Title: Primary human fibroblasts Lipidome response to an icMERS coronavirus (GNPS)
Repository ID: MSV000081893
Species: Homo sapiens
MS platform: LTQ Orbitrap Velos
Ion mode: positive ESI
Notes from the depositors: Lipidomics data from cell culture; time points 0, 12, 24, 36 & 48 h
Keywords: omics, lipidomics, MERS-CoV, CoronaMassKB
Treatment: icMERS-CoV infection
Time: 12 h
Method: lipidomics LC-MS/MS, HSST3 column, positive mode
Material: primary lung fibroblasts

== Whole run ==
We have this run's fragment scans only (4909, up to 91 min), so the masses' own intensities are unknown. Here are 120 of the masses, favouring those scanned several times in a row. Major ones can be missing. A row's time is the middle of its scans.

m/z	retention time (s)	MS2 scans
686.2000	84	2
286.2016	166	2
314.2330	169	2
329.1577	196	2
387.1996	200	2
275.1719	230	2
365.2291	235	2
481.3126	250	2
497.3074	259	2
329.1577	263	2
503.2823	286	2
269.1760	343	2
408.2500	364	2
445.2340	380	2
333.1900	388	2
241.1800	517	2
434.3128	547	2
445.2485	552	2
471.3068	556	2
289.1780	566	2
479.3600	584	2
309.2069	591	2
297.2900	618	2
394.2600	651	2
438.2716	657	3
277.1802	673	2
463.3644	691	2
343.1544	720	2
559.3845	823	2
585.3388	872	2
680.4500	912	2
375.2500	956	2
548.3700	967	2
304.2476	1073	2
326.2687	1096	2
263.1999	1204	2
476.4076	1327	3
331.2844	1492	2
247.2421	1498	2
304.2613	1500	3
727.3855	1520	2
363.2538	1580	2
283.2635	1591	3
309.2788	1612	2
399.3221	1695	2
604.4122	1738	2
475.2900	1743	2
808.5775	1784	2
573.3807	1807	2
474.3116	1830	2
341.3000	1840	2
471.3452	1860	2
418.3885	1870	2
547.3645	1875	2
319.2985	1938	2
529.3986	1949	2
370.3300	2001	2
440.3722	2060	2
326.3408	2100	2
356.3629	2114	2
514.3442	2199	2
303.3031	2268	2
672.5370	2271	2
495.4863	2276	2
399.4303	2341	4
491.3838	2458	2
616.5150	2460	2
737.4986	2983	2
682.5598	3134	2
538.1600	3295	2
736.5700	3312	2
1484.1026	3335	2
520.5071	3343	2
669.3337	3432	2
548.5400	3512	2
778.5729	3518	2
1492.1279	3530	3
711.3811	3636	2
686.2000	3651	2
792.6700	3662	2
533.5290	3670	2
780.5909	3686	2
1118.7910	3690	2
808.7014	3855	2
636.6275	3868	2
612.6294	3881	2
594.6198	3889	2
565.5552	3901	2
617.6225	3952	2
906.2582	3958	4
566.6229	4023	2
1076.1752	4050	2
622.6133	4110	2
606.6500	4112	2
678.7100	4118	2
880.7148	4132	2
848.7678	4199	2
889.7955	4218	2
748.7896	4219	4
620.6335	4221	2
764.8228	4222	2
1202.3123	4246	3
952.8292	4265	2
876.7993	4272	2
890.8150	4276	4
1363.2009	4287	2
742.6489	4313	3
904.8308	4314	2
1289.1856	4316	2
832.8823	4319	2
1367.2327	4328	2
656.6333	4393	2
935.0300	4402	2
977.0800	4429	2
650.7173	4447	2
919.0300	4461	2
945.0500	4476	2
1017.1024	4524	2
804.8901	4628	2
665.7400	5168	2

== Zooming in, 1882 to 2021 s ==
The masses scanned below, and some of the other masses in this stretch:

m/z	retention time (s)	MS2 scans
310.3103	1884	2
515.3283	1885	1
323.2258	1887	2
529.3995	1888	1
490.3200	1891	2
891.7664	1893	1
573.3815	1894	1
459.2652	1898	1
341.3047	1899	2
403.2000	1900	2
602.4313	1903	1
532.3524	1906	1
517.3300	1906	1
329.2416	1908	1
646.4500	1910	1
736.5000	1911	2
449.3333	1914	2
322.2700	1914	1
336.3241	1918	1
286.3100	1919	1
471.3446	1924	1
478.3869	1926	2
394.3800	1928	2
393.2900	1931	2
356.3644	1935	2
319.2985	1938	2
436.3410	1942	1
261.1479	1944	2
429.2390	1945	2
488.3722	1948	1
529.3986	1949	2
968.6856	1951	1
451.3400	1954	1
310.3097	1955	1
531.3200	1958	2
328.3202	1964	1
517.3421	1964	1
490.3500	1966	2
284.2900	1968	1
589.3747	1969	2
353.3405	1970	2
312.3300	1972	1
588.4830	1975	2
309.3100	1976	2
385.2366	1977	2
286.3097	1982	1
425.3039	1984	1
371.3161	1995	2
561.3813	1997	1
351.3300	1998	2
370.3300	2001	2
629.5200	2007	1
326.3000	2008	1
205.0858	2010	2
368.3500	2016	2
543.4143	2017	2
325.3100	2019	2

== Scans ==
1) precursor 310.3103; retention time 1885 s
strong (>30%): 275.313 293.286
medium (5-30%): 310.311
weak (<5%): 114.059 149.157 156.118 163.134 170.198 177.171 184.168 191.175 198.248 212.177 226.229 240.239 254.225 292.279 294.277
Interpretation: Tentative composition C20H40NO+.
Annotated peaks:
  293.286 C20H37O+ (loss of NH3)
  310.311 C20H40NO+ precursor

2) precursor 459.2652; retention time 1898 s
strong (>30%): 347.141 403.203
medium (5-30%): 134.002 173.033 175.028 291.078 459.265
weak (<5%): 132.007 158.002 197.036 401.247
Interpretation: Tentative composition C27H40O4P+.
Annotated peaks:
  291.078 C15H16O4P+
  347.141 C19H24O4P+
  403.203 C23H32O4P+ (loss of C4H8)
  459.265 C27H40O4P+ precursor

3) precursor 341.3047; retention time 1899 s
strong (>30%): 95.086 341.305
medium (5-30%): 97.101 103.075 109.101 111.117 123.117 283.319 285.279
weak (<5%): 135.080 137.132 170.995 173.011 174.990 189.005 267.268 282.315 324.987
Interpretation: Likely formula C21H40O3 ([M+H]+, ion C21H41O3+).
Annotated peaks:
  95.086 C7H11+
  97.101 C7H13+
  103.075 C5H11O2+
  109.101 C8H13+
  111.117 C8H15+
  123.117 C9H15+
  135.080 C9H11O+
  137.132 C10H17+
  267.268 C18H35O+ (loss of C3H6O2)
  285.279 C18H37O2+ (loss of C3H4O)
  341.305 C21H41O3+ precursor

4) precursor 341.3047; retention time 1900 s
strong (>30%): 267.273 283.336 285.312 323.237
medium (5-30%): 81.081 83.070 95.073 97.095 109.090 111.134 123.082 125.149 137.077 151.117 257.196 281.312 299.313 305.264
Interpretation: Tentative composition C21H41O3+. This scan alone may not settle the call.

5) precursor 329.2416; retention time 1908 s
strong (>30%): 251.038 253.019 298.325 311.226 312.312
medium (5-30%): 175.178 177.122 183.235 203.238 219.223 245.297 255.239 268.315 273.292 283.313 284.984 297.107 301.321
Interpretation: Precursor loses C2H2O3 to 255.239. Formula: undetermined. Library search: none.

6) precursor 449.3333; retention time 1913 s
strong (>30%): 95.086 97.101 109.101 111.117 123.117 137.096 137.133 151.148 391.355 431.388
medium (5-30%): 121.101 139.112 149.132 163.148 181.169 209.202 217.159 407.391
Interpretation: Fragments with one fitting formula: 163.148 C12H19+, 137.133 C10H17+, 123.117 C9H15+, 121.101 C9H13+, 111.117 C8H15+, 109.101 C8H13+, 97.101 C7H13+, 95.086 C7H11+. Formula: undetermined. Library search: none.

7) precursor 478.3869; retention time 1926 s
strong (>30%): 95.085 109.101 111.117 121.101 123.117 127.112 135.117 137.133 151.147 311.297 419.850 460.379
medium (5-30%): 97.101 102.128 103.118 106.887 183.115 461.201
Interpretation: Composition C29H52NO4+; not identified further. This scan alone may not settle the call.
Annotated peaks:
  95.085 C7H11+
  97.101 C7H13+
  102.128 C6H16N+
  109.101 C8H13+
  111.117 C8H15+
  121.101 C9H13+
  123.117 C9H15+
  127.112 C8H15O+
  135.117 C10H15+
  137.133 C10H17+
  151.147 C11H19+
  311.297 C20H39O2+
  460.379 C29H50NO3+ (loss of H2O)

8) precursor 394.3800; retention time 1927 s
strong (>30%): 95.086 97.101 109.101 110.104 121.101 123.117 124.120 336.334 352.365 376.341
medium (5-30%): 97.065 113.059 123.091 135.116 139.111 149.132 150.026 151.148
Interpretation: Fragments with one fitting formula: 151.148 C11H19+, 123.117 C9H15+, 121.101 C9H13+, 97.101 C7H13+, 95.086 C7H11+. Formula: undetermined. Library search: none.

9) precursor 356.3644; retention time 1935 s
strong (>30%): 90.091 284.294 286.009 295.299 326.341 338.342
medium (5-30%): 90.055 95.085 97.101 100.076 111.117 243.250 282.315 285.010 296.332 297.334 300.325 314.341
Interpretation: Fragments with one fitting formula: 111.117 C8H15+, 97.101 C7H13+, 95.085 C7H11+, 90.091 C4H12NO+, 90.055 C3H8NO2+. Formula: undetermined. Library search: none.

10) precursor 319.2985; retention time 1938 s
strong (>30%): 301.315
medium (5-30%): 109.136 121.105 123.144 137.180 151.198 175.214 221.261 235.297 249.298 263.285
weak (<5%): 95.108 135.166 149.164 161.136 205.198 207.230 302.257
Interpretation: Composition C22H39O+; not identified further. This scan alone may not settle the call. Much of the strong signal is not assigned to this ion.

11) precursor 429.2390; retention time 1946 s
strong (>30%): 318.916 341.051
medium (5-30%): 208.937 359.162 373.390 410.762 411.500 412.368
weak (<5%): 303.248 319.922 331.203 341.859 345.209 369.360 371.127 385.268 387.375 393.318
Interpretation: Tentative composition C24H38KO4+. Another ion of the same compound would help confirm this. Much of the strong signal is not assigned to this ion.

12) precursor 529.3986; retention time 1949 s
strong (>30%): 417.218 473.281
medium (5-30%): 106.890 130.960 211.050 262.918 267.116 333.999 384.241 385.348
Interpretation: Tentative composition C32H53N2O4+. This scan alone may not settle the call. Much of the strong signal is not assigned to this ion.

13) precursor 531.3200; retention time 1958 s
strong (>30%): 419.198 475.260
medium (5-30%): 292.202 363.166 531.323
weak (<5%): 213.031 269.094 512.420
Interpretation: Tentative composition C31H48O5P+.
Annotated peaks:
  419.198 C23H32O5P+
  475.260 C27H40O5P+ (loss of C4H8)
  531.323 C31H48O5P+ precursor

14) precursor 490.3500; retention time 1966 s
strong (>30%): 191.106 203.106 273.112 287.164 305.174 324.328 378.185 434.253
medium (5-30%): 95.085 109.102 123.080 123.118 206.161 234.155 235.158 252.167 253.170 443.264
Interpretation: Fragments with one fitting formula: 123.118 C9H15+, 109.102 C8H13+, 95.085 C7H11+. Formula: undetermined. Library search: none.

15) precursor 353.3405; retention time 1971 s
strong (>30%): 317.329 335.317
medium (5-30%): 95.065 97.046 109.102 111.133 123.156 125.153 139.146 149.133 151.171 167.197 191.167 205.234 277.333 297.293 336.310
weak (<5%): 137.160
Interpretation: Composition C23H45O2+; not identified further. This scan alone may not settle the call. Much of the strong signal is not assigned to this ion.

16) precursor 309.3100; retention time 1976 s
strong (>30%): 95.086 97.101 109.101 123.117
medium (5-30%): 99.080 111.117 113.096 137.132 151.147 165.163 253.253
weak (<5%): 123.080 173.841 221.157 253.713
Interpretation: Fragments with one fitting formula: 109.101 C8H13+, 97.101 C7H13+, 95.086 C7H11+. Formula: undetermined. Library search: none.

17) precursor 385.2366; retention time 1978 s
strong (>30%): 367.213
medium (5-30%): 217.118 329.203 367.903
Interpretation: Composition C24H33O4+; not identified further. This scan alone may not settle the call. Much of the strong signal is not assigned to this ion.

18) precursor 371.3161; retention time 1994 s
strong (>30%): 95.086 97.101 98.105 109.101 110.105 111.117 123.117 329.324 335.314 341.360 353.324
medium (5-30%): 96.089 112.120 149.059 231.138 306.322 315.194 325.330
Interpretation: Tentatively Di(2-ethylhexyl) adipate, CCCCC(CC)COC(=O)CCCCC(=O)OCC(CC)CCCC (C22H42O4, [M+H]+). Class: Fatty Acyls. This scan alone may not settle the call.
Annotated peaks:
  95.086 C7H11+
  97.101 C7H13+
  109.101 C8H13+
  111.117 C8H15+
  123.117 C9H15+
Possible structures for C22H42O4 [M+H]+ (probability):
  0.63 Di(2-ethylhexyl) adipate, CCCCC(CC)COC(=O)CCCCC(=O)OCC(CC)CCCC
  0.09 Dioctyl adipate, CCCCCCCCOC(=O)CCCCC(=O)OCCCCCCCC
  0.28 not listed

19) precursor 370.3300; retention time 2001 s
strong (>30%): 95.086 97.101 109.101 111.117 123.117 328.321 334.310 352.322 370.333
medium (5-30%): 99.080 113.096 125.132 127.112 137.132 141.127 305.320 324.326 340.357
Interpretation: Likely formula C22H43NO3 ([M+H]+, ion C22H44NO3+).
Annotated peaks:
  95.086 C7H11+
  97.101 C7H13+
  99.080 C6H11O+
  109.101 C8H13+
  111.117 C8H15+
  113.096 C7H13O+
  123.117 C9H15+
  125.132 C9H17+
  127.112 C8H15O+
  137.132 C10H17+
  141.127 C9H17O+
  324.326 C21H42NO+ (loss of CH2O2)
  328.321 C20H42NO2+ (loss of C2H2O)
  334.310 C22H40NO+ (loss of 2 H2O)
  352.322 C22H42NO2+ (loss of H2O)
  370.333 C22H44NO3+ precursor

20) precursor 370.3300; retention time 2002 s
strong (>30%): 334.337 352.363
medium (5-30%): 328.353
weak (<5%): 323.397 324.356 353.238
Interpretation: Composition C22H44NO3+; not identified further. This scan alone may not settle the call. Much of the strong signal is not assigned to this ion.

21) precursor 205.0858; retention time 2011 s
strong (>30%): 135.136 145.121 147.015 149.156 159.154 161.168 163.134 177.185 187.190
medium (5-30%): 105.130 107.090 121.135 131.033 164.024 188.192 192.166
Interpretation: Composition C12H13O3+; not identified further. This scan alone may not settle the call. Much of the strong signal is not assigned to this ion.

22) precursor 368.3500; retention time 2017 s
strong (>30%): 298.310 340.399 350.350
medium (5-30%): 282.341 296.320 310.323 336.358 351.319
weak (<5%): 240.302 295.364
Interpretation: Tentative composition C23H46NO2+. This scan alone may not settle the call. Much of the strong signal is not assigned to this ion.

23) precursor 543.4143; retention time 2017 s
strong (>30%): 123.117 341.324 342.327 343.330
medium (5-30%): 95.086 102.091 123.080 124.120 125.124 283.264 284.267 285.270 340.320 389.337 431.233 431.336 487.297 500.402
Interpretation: Fragments with one fitting formula: 123.117 C9H15+, 95.086 C7H11+. Formula: undetermined. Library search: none.

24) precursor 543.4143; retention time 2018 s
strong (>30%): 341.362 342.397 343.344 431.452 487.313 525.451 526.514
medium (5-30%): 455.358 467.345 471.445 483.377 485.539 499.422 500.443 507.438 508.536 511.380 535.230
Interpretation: Precursor loses HCl to 507.438, CO2 to 499.422. Formula: undetermined. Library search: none.

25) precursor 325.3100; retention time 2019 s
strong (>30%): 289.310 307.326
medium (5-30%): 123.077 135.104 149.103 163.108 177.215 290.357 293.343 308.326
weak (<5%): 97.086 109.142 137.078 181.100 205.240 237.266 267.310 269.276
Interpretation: Composition C21H41O2+; not identified further. This scan alone may not settle the call.

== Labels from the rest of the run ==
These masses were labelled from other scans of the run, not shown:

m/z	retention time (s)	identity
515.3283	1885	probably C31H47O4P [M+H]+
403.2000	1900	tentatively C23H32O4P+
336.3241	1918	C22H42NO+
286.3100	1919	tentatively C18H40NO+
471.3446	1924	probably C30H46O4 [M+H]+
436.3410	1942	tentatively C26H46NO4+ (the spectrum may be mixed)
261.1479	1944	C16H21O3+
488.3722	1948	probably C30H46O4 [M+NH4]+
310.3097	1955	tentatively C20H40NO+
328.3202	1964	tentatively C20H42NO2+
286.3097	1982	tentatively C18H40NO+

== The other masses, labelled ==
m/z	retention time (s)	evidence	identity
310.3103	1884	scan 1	tentatively C20H40NO+
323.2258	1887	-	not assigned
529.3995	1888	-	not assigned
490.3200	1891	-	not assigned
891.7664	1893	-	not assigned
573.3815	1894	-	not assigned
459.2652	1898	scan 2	tentatively C27H40O4P+
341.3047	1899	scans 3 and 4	probably C21H40O3 [M+H]+
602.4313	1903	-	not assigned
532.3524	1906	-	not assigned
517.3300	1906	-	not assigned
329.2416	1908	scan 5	not assigned
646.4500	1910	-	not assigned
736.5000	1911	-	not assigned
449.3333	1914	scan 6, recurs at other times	not assigned (perhaps background, or a peak's tail)
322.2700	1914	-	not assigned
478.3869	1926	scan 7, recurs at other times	probably C29H52NO4+ (perhaps background, or a peak's tail)
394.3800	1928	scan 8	not assigned
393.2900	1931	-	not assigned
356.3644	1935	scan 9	not assigned
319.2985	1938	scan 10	probably C22H39O+ (the spectrum may be mixed)
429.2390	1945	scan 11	tentatively C24H38KO4+ (the spectrum may be mixed)
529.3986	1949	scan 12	tentatively C32H53N2O4+ (the spectrum may be mixed)
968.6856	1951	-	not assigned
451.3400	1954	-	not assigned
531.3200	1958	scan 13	tentatively C31H48O5P+
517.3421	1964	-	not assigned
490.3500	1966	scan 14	not assigned
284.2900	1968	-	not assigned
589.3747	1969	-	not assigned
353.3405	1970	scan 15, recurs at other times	probably C23H45O2+ (the spectrum may be mixed) (perhaps background, or a peak's tail)
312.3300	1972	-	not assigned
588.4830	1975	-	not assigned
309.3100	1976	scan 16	not assigned
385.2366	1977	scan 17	probably C24H33O4+ (the spectrum may be mixed)
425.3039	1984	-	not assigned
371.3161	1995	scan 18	tentatively Di(2-ethylhexyl) adipate, C22H42O4 [M+H]+, usually a lab contaminant
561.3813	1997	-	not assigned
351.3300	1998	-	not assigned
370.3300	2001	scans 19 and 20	probably C22H43NO3 [M+H]+
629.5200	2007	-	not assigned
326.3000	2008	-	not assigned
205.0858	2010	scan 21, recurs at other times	probably C12H13O3+ (the spectrum may be mixed) (perhaps background, or a peak's tail)
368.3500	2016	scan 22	tentatively C23H46NO2+ (the spectrum may be mixed)
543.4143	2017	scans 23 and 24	not assigned
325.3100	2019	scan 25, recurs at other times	probably C21H41O2+ (perhaps background, or a peak's tail)